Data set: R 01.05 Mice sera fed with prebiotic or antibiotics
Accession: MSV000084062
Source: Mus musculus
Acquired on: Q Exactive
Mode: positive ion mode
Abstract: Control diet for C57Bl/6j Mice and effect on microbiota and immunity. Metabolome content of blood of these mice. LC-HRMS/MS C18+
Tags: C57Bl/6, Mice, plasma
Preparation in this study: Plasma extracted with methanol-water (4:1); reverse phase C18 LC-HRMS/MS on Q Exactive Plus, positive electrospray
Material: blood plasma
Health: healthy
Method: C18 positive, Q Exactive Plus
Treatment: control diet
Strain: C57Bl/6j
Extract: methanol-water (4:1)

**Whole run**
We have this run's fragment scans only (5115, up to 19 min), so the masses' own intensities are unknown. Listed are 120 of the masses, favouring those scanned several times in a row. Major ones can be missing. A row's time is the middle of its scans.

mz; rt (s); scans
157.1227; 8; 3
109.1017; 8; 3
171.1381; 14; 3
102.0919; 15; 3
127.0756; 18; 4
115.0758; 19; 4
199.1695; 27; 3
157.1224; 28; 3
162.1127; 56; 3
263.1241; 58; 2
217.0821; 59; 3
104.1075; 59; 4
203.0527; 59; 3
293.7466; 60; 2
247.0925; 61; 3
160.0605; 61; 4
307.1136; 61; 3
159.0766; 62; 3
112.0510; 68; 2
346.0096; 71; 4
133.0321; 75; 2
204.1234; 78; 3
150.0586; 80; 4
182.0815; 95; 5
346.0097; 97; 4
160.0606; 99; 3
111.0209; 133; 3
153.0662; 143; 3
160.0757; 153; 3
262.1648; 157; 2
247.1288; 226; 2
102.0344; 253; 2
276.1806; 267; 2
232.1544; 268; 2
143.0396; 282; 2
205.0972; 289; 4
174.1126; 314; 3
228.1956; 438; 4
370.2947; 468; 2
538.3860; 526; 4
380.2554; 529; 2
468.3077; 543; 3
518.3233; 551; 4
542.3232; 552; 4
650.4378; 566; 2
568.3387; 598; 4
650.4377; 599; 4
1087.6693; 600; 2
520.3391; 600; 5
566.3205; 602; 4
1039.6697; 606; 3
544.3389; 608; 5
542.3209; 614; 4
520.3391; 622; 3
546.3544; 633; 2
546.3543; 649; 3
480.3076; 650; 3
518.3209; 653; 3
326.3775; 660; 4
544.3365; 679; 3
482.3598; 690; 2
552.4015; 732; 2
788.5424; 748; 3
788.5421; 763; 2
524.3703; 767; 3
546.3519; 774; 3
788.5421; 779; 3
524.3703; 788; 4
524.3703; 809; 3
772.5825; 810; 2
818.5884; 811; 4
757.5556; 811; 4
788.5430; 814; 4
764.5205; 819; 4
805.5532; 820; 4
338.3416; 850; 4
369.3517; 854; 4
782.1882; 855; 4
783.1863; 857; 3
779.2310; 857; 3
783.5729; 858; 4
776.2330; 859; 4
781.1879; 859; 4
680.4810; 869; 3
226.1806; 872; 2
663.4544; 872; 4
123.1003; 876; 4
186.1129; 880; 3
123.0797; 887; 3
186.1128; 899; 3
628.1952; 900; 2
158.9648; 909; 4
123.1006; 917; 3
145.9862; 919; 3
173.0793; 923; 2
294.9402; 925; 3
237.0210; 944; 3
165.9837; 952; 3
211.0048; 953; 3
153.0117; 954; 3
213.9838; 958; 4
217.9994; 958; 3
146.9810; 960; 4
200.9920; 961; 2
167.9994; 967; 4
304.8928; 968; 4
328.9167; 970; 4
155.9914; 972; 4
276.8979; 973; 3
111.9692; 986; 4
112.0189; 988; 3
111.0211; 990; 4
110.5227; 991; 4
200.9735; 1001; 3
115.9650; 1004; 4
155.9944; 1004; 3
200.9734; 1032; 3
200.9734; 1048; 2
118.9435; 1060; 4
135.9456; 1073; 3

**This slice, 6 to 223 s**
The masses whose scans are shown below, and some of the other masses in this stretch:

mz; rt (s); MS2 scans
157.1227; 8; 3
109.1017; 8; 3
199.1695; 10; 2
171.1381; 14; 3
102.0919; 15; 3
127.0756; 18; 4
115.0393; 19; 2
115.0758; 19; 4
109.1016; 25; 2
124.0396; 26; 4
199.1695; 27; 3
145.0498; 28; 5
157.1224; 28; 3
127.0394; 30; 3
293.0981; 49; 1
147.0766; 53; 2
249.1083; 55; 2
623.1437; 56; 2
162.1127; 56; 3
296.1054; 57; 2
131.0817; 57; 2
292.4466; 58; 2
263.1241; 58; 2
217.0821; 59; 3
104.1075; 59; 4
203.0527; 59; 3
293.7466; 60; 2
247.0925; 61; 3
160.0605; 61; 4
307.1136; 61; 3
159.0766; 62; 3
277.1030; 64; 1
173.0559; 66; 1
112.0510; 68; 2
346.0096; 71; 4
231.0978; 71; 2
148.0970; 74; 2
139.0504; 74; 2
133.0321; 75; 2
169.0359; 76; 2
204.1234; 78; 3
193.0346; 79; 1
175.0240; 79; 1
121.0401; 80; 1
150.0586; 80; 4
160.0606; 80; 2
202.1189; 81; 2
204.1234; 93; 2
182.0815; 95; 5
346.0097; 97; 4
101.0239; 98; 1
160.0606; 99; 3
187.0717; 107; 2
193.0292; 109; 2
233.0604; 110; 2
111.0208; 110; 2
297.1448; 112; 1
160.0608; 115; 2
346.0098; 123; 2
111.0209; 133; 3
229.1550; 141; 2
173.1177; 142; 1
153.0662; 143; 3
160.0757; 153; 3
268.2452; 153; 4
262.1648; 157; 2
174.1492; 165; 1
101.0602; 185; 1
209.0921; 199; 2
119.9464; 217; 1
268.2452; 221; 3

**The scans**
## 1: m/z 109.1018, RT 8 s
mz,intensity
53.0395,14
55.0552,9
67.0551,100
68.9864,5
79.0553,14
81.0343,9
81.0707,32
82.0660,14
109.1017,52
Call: Composition C8H13+; not identified further.
Peak assignments:
53.0395 C4H5+ loss of C4H8
55.0552 C4H7+ loss of C4H6
67.0551 C5H7+ loss of C3H6
79.0553 C6H7+ loss of C2H6
81.0707 C6H9+ loss of C2H4
109.1017 C8H13+ (precursor)

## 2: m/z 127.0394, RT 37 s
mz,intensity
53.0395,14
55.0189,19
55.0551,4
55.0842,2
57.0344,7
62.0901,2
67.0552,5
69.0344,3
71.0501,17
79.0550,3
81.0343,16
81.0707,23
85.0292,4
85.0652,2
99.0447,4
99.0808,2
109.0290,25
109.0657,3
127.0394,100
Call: Composition C6H7O3+; not identified further.
Peak assignments:
53.0395 C4H5+ loss of C2H2O3
55.0189 C3H3O+ loss of C3H4O2
55.0551 C4H7+ loss of C2O3
57.0344 C3H5O+ loss of C3H2O2
69.0344 C4H5O+ loss of C2H2O2
71.0501 C4H7O+ loss of C2O2
81.0343 C5H5O+ loss of CH2O2
85.0292 C4H5O2+ loss of C2H2O
99.0447 C5H7O2+ loss of CO
109.0290 C6H5O2+ loss of H2O
127.0394 C6H7O3+ (precursor)

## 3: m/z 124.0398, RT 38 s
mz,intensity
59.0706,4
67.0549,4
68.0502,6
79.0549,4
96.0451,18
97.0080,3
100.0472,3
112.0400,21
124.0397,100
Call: Composition C6H6NO2+; not identified further.
Ranked candidates for C6H5NO2 [M+H]+:
5-hydroxypyridine-2-carbaldehyde, O=Cc1ccc(O)cn1 (6%)
3-hydroxypyridine-2-carbaldehyde, O=Cc1ncccc1O (4%)
4-oxo-1H-pyridine-2-carbaldehyde, O=Cc1cc(=O)cc[nH]1 (4%)
[1,3]dioxolo[4,5-b]pyridine, c1cnc2c(c1)OCO2 (4%)
not listed (82%)
Peak assignments:
68.0502 C4H6N+ loss of C2O2
96.0451 C5H6NO+ loss of CO
124.0397 C6H6NO2+ (precursor)

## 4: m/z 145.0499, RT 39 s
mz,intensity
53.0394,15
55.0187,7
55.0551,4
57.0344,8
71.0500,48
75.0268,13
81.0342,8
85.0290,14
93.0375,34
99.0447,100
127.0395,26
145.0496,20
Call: Composition C6H9O4+; not identified further.
Peak assignments:
53.0394 C4H5+ loss of C2H4O4
55.0187 C3H3O+ loss of C3H6O3
55.0551 C4H7+ loss of C2H2O4
57.0344 C3H5O+ loss of C3H4O3
71.0500 C4H7O+ loss of C2H2O3
81.0342 C5H5O+ loss of CH2O2 + H2O
85.0290 C4H5O2+ loss of C2H4O2
99.0447 C5H7O2+ loss of CH2O2
127.0395 C6H7O3+ loss of H2O
145.0496 C6H9O4+ (precursor)

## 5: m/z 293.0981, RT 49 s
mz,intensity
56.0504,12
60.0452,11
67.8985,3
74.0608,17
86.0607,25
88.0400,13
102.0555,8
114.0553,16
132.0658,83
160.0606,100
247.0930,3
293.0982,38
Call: [M+H]+, C10H16N2O8, O=C(O)CN(CCN(CC(=O)O)CC(=O)O)CC(=O)O, EDTA [level 2].
Peak assignments:
56.0504 C3H6N+
60.0452 C2H6NO+
74.0608 C3H8NO+
86.0607 C4H8NO+
88.0400 C3H6NO2+
102.0555 C4H8NO2+
114.0553 C5H8NO2+
132.0658 C5H10NO3+
160.0606 C6H10NO4+ (piece *CCN(CC(=O)O)CC(=O)O)
247.0930 C9H15N2O6+ loss of CH2O2
293.0982 C10H17N2O8+ (precursor)

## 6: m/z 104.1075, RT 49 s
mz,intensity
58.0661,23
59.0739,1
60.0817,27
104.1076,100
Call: C5H14NO, seen as [M]+; assigned to Choline, C[N+](C)(C)CCO.
Ranked candidates for C5H14NO [M]+:
Choline, C[N+](C)(C)CCO (93%)
not listed (7%)
Peak assignments:
58.0661 C3H8N+ dimethyliminium
60.0817 C3H10N+ protonated trimethylamine
104.1076 C5H14NO+ (precursor)

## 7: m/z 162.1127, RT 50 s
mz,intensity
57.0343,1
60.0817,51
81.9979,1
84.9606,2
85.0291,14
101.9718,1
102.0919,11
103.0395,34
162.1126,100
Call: Composition C7H16NO3+; not identified further. Likely class: Organonitrogen compounds.
Peak assignments:
60.0817 C3H10N+
85.0291 C4H5O2+
102.0919 C5H12NO+ loss of C2H4O2
103.0395 C4H7O3+ loss of C3H9N
162.1126 C7H16NO3+ (precursor)

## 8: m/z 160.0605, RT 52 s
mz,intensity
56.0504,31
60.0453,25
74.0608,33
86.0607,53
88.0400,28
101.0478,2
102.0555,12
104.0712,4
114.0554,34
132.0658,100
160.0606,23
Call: Composition C6H10NO4+; not identified further. May be an in-source fragment.
Peak assignments:
56.0504 C3H6N+
60.0453 C2H6NO+
74.0608 C3H8NO+ loss of C3H2O3
86.0607 C4H8NO+ loss of C2H2O3
88.0400 C3H6NO2+ loss of C3H4O2
102.0555 C4H8NO2+ loss of C2H2O2
114.0554 C5H8NO2+ loss of CH2O2
132.0658 C5H10NO3+ loss of CO
160.0606 C6H10NO4+ (precursor)

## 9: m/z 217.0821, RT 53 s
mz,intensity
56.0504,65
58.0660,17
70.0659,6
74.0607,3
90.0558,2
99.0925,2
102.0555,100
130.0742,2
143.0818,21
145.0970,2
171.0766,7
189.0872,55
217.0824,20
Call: Likely formula C8H12N2O5 ([M+H]+, ion C8H13N2O5+).
Ranked candidates:
2-[4-(carboxymethyl)-3-oxopiperazin-1-yl]acetic acid, O=C(O)CN1CCN(CC(=O)O)C(=O)C1 as [M+H]+ (29%)
Ethylenediaminetriacetic acid, O=C(O)CNCCN(CC(=O)O)CC(=O)O as [M+H-H2O]+ (18%)
not listed (53%)
Peak assignments:
56.0504 C3H6N+
58.0660 C3H8N+
70.0659 C4H8N+
102.0555 C4H8NO2+
143.0818 C6H11N2O2+ loss of C2H2O3
171.0766 C7H11N2O3+ loss of CH2O2
189.0872 C7H13N2O4+ loss of CO
217.0824 C8H13N2O5+ (precursor)

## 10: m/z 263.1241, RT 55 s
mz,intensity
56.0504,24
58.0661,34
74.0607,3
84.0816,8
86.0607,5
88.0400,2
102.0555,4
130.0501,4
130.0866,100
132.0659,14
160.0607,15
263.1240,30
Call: Likely formula C10H18N2O6 ([M+H]+, ion C10H19N2O6+). Likely class: Carboxylic acids and derivatives.
Ranked candidates for C10H18N2O6 [M+H]+:
2-[2-[bis(carboxymethyl)amino]ethyl-ethylamino]acetic acid, CCN(CCN(CC(=O)O)CC(=O)O)CC(=O)O (in silico) (21%)
not listed (79%)
Peak assignments:
56.0504 C3H6N+
58.0661 C3H8N+
84.0816 C5H10N+
86.0607 C4H8NO+
130.0501 C5H8NO3+
130.0866 C6H12NO2+
132.0659 C5H10NO3+
160.0607 C6H10NO4+
263.1240 C10H19N2O6+ (precursor)

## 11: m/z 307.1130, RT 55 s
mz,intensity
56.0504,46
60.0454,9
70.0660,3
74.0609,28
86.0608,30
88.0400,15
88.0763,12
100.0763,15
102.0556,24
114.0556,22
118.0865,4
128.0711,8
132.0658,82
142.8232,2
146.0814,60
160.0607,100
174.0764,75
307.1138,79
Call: Likely formula C11H18N2O8 ([M+H]+, ion C11H19N2O8+).
Ranked candidates for C11H18N2O8 [M+H]+:
CC(C(=O)O)N(CCN(CC(=O)O)CC(=O)O)CC(=O)O (14%)
COC(=O)CN(CCN(CC(=O)O)CC(=O)O)CC(=O)O (in silico) (4%)
CC(CN(CC(=O)O)CC(=O)O)N(CC(=O)O)CC(=O)O (3%)
not listed (79%)
Peak assignments:
56.0504 C3H6N+
60.0454 C2H6NO+
74.0609 C3H8NO+
86.0608 C4H8NO+
88.0400 C3H6NO2+
88.0763 C4H10NO+
100.0763 C5H10NO+
102.0556 C4H8NO2+
114.0556 C5H8NO2+
118.0865 C5H12NO2+
128.0711 C6H10NO2+
132.0658 C5H10NO3+
146.0814 C6H12NO3+
160.0607 C6H10NO4+
174.0764 C7H12NO4+
307.1138 C11H19N2O8+ (precursor)

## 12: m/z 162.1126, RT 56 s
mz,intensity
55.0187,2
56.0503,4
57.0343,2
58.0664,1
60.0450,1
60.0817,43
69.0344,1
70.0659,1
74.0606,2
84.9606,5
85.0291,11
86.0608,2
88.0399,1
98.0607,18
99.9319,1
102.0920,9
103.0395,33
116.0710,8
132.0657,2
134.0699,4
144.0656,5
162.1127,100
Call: Composition C7H16NO3+; not identified further.
Peak assignments:
55.0187 C3H3O+
56.0503 C3H6N+
57.0343 C3H5O+
60.0817 C3H10N+
85.0291 C4H5O2+
86.0608 C4H8NO+ loss of C3H8O2
98.0607 C5H8NO+
102.0920 C5H12NO+ loss of C2H4O2
103.0395 C4H7O3+ loss of C3H9N
116.0710 C5H10NO2+ loss of C2H6O
132.0657 C5H10NO3+ loss of C2H6
162.1127 C7H16NO3+ (precursor)

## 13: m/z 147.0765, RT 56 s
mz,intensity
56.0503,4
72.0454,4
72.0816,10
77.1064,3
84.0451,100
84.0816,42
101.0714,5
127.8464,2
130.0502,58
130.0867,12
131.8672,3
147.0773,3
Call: Neutral formula C5H10N2O3 ([M+H]+); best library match Glutamine, SMILES N=C(O)CCC(N)C(=O)O.
Peak assignments:
56.0503 C3H6N+ loss of C2H5NO3
84.0451 C4H6NO+ loss of CH5NO2
101.0714 C4H9N2O+ loss of CH2O2
130.0502 C5H8NO3+ loss of NH3
147.0773 C5H11N2O3+ (precursor)

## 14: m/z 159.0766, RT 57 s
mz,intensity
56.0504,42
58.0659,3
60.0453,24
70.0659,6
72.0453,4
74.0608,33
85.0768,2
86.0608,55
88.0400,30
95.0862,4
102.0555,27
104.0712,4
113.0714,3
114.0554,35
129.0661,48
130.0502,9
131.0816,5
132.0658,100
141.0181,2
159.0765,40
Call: Composition C6H11N2O3+; not identified further. Likely class: Carboxylic acids and derivatives.
Ranked candidates for C6H10N2O3 [M+H]+:
2-[cyanomethyl(2-hydroxyethyl)amino]acetic acid, N#CCN(CCO)CC(=O)O (20%)
not listed (80%)
Peak assignments:
56.0504 C3H6N+
60.0453 C2H6NO+ loss of C4H5NO2
70.0659 C4H8N+ loss of C2H3NO3
72.0453 C3H6NO+ loss of C3H5NO2
74.0608 C3H8NO+ loss of C3H3NO2
86.0608 C4H8NO+ loss of C2H3NO2
88.0400 C3H6NO2+ loss of C3H5NO
102.0555 C4H8NO2+ loss of C2H3NO
114.0554 C5H8NO2+ loss of CH3NO
129.0661 C5H9N2O2+ loss of CH2O
130.0502 C5H8NO3+ loss of CH3N
131.0816 C5H11N2O2+ loss of CO
132.0658 C5H10NO3+ loss of HCN
159.0765 C6H11N2O3+ (precursor)

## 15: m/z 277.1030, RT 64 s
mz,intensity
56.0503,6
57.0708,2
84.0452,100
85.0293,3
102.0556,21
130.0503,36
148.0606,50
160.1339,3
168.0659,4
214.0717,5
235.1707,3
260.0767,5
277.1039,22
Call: Level 2: .gamma.-Glutamyl-L-glutamic Acid | C10H16N2O7 | [M+H]+ | NC(CCC(=O)NC(CCC(=O)O)C(=O)O)C(=O)O.
Peak assignments:
56.0503 C3H6N+
84.0452 C4H6NO+
85.0293 C4H5O2+
102.0556 C4H8NO2+ (piece *CCC(N)C(=O)O)
130.0503 C5H8NO3+ (piece *C(=O)CCC(N)C(=O)O)
148.0606 C5H10NO4+ (piece *NC(CCC(=O)O)C(=O)O)
168.0659 C8H10NO3+
214.0717 C9H12NO5+ loss of CH5NO2
260.0767 C10H14NO7+ loss of NH3
277.1039 C10H17N2O7+ (precursor)

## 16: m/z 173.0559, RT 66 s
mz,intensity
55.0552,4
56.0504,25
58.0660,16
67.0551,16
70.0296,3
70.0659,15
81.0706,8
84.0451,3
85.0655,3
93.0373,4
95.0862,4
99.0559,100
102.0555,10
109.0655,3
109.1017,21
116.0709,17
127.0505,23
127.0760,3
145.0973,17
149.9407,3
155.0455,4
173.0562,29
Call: Composition C6H9N2O4+; not identified further.
Ranked candidates for C6H8N2O4 [M+H]+:
2-(4-methyl-2,5-dioxoimidazolidin-1-yl)acetic acid, CC1NC(=O)N(CC(=O)O)C1=O (27%)
2-(2,3-dioxopiperazin-1-yl)acetic acid, O=C(O)CN1CCNC(=O)C1=O (3%)
not listed (70%)
Peak assignments:
56.0504 C3H6N+
58.0660 C3H8N+
67.0551 C5H7+
70.0659 C4H8N+
99.0559 C4H7N2O+ loss of C2H2O3
102.0555 C4H8NO2+ loss of C2HNO2
127.0505 C5H7N2O2+ loss of CH2O2
155.0455 C6H7N2O3+ loss of H2O
173.0562 C6H9N2O4+ (precursor)

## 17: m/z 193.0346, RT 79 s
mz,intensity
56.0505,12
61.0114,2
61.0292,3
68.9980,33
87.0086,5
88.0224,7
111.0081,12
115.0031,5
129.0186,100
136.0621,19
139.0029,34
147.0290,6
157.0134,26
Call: Citric acid, C6H8O7, [M+H]+, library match (level 2). SMILES O=C(O)CC(O)(CC(=O)O)C(=O)O.
Peak assignments:
68.9980 C3HO2+
87.0086 C3H3O3+
111.0081 C5H3O3+
115.0031 C4H3O4+ loss of C2H6O3
129.0186 C5H5O4+ loss of CH2O2 + H2O
147.0290 C5H7O5+ loss of CH2O2
157.0134 C6H5O5+ loss of 2 H2O

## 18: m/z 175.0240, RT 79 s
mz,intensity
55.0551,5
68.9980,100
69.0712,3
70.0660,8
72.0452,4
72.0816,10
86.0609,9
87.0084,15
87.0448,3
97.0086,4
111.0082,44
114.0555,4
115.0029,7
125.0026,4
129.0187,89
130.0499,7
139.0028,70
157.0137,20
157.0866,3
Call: Appears at about the same time as scan 17, and the two masses fit one molecule, C6H8O7, as [M+H]+ there and [M+H-H2O]+ here. The ion is then C6H7O6+.
Peak assignments:
68.9980 C3HO2+
87.0084 C3H3O3+ loss of C3H4O3
111.0082 C5H3O3+ loss of CH2O2 + H2O
115.0029 C4H3O4+ loss of C2H4O2
129.0187 C5H5O4+ loss of CH2O2
157.0137 C6H5O5+ loss of H2O

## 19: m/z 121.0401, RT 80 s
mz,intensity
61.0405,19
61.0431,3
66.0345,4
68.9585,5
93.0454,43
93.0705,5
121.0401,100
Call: Composition C6H5N2O+; not identified further.
Peak assignments:
66.0345 C4H4N+ loss of C2HNO
93.0454 C5H5N2+ loss of CO
121.0401 C6H5N2O+ (precursor)

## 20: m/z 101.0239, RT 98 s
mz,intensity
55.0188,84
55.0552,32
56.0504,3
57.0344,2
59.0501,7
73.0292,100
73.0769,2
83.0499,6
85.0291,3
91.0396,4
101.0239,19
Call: Composition C4H5O3+; not identified further.
Peak assignments:
55.0188 C3H3O+ loss of CH2O2
73.0292 C3H5O2+ loss of CO
101.0239 C4H5O3+ (precursor)

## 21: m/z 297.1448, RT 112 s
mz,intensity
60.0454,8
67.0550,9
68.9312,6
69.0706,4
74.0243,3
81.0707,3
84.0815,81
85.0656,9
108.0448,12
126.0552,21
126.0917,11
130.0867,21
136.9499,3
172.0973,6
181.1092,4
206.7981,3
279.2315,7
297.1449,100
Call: Composition C14H21N2O5+; not identified further.
Ranked candidates:
CC(=O)NC(CCCC[n+]1ccc(CO)c(O)c1)C(=O)O as [M]+ (10%)
CC(=O)NC(CCCC[n+]1cc(O)cc(CO)c1)C(=O)O as [M]+ (8%)
CC(=O)NC(CCCC[n+]1cc([O-])ccc1CO)C(=O)O as [M]+ (7%)
not listed (75%)
Peak assignments:
60.0454 C2H6NO+
67.0550 C5H7+
69.0706 C5H9+
81.0707 C6H9+
84.0815 C5H10N+
85.0656 C5H9O+
108.0448 C6H6NO+
126.0552 C6H8NO2+
126.0917 C7H12NO+
130.0867 C6H12NO2+
172.0973 C8H14NO3+
297.1449 C14H21N2O5+ (precursor)

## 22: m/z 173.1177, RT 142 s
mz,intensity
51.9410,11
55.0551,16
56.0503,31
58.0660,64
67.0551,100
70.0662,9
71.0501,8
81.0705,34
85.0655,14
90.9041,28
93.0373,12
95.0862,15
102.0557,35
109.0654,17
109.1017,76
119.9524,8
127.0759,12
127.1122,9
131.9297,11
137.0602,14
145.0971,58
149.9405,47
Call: Likely formula C9H16O3 ([M+H]+, ion C9H17O3+). Some main peaks are unassigned, so the spectrum may be mixed.

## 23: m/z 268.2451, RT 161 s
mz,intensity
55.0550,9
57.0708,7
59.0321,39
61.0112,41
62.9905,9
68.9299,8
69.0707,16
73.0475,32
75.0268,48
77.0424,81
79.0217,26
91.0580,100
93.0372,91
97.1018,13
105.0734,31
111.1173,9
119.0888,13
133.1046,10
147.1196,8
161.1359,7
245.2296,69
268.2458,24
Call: By mass alone: 57.0708 C4H9+, 55.0550 C4H7+. No confident formula. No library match.

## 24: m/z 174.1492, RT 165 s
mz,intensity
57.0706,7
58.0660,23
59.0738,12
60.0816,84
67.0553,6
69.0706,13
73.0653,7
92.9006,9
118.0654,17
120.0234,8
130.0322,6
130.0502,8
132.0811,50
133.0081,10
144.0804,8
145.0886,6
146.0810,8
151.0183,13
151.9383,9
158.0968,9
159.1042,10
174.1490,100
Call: Composition C9H20NO2+; not identified further.
Ranked candidates for C9H19NO2 [M+H]+:
3-methyl-2-(trimethylammonio)pentanoate, CCC(C)C(C(=O)[O-])[N+](C)(C)C (10%)
[(1S)-1-carboxy-3-methylbutyl]-trimethylazanium, CC(C)CC(C(=O)[O-])[N+](C)(C)C (3%)
not listed (87%)
Peak assignments:
57.0706 C4H9+
58.0660 C3H8N+
60.0816 C3H10N+
67.0553 C5H7+
69.0706 C5H9+
73.0653 C4H9O+
174.1490 C9H20NO2+ (precursor)

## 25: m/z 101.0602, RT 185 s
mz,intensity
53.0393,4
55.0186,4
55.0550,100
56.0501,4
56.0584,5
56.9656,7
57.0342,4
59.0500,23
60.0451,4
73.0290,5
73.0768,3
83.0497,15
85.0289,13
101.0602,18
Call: Likely formula C5H8O2 ([M+H]+, ion C5H9O2+).
Ranked candidates for C5H8O2 [M+H]+:
5-valerolactone, O=C1CCCCO1 (38%)
2(3H)-Furanone, dihydro-3-methyl-, (R)-, CC1CCOC1=O (7%)
Acetylacetone, CC(=O)CC(C)=O (6%)
CCC(=O)C(C)=O (6%)
Gamma-Valerolactone, CC1CCC(=O)O1 (5%)
not listed (38%)
Peak assignments:
55.0186 C3H3O+ loss of C2H6O
55.0550 C4H7+ loss of CH2O2
57.0342 C3H5O+ loss of C2H4O
59.0500 C3H7O+ loss of C2H2O
73.0290 C3H5O2+ loss of C2H4
83.0497 C5H7O+ loss of H2O
85.0289 C4H5O2+ loss of CH4
101.0602 C5H9O2+ (precursor)

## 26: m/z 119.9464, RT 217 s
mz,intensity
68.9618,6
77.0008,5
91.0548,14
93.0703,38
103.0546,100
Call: No confident formula. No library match.

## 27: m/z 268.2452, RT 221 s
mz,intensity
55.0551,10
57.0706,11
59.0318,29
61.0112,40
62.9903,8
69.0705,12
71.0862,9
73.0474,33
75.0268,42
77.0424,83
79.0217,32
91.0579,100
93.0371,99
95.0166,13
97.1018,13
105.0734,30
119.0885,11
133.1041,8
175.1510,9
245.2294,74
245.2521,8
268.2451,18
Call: By mass alone: 57.0706 C4H9+, 55.0551 C4H7+. No confident formula. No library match.

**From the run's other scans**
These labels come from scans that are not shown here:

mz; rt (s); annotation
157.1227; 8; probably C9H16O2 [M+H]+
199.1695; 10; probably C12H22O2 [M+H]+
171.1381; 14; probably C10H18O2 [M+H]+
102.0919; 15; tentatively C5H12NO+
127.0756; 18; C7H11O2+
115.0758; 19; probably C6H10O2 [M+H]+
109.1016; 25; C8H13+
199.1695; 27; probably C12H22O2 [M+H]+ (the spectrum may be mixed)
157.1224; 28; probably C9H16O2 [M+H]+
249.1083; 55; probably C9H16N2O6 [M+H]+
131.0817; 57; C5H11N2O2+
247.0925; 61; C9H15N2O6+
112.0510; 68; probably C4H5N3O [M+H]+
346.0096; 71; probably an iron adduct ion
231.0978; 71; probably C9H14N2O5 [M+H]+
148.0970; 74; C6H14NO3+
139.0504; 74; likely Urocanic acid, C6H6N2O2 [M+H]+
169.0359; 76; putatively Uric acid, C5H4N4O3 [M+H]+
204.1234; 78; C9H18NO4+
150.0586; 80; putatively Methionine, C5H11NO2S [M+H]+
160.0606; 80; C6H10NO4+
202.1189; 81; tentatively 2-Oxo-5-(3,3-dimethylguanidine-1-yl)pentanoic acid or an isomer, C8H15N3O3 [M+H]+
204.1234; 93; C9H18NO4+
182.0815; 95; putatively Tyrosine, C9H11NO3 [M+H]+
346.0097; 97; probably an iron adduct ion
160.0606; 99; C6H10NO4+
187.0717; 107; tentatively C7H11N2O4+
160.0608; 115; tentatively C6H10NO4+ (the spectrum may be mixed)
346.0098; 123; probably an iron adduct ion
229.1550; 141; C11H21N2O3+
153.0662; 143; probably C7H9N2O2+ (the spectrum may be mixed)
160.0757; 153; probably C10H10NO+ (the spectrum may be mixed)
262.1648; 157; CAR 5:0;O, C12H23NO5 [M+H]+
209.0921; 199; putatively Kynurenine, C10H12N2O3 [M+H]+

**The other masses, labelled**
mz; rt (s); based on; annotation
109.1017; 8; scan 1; C8H13+
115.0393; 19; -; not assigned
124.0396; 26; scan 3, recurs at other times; C6H6NO2+ (perhaps background, or a peak's tail)
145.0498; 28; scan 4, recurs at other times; C6H9O4+ (perhaps background, or a peak's tail)
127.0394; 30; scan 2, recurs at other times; C6H7O3+ (perhaps background, or a peak's tail)
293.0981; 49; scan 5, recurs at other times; putatively EDTA, C10H16N2O8 [M+H]+, usually a lab contaminant (perhaps background, or a peak's tail)
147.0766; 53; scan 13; putatively Glutamine, C5H10N2O3 [M+H]+
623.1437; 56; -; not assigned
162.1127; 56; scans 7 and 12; C7H16NO3+
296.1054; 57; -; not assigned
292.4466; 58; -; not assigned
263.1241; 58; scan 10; probably C10H18N2O6 [M+H]+
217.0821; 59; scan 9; probably C8H12N2O5 [M+H]+
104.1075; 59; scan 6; Choline, C5H14NO [M]+
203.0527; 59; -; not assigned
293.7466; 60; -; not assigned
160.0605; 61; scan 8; C6H10NO4+
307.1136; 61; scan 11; probably C11H18N2O8 [M+H]+
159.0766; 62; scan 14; C6H11N2O3+
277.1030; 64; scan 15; putatively .gamma.-Glutamyl-L-glutamic Acid, C10H16N2O7 [M+H]+
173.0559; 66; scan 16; C6H9N2O4+
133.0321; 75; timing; probably [M+H-NH3]+ of the molecule that gives 150.0586 (putatively Methionine)
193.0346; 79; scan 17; putatively Citric acid, C6H8O7 [M+H]+
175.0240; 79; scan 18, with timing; probably [M+H-H2O]+ of the molecule that gives 193.0346 (putatively Citric acid)
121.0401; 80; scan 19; C6H5N2O+
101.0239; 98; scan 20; C4H5O3+
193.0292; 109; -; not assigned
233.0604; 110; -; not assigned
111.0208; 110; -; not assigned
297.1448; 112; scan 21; C14H21N2O5+
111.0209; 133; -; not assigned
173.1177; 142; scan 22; probably C9H16O3 [M+H]+ (the spectrum may be mixed)
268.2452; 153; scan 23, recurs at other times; not assigned (perhaps background, or a peak's tail)
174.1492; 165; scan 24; C9H20NO2+
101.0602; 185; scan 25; probably C5H8O2 [M+H]+
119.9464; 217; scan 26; not assigned
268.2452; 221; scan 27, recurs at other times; not assigned (perhaps background, or a peak's tail)

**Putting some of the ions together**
- At 79 s, 2 masses probably come from one molecule, putatively Citric acid (C6H8O7): 193.0346 [M+H]+ and 175.0240 [M+H-H2O]+.
- At 80 s, 2 masses probably come from one molecule, putatively Methionine (C5H11NO2S): 150.0586 [M+H]+ and 133.0321 [M+H-NH3]+.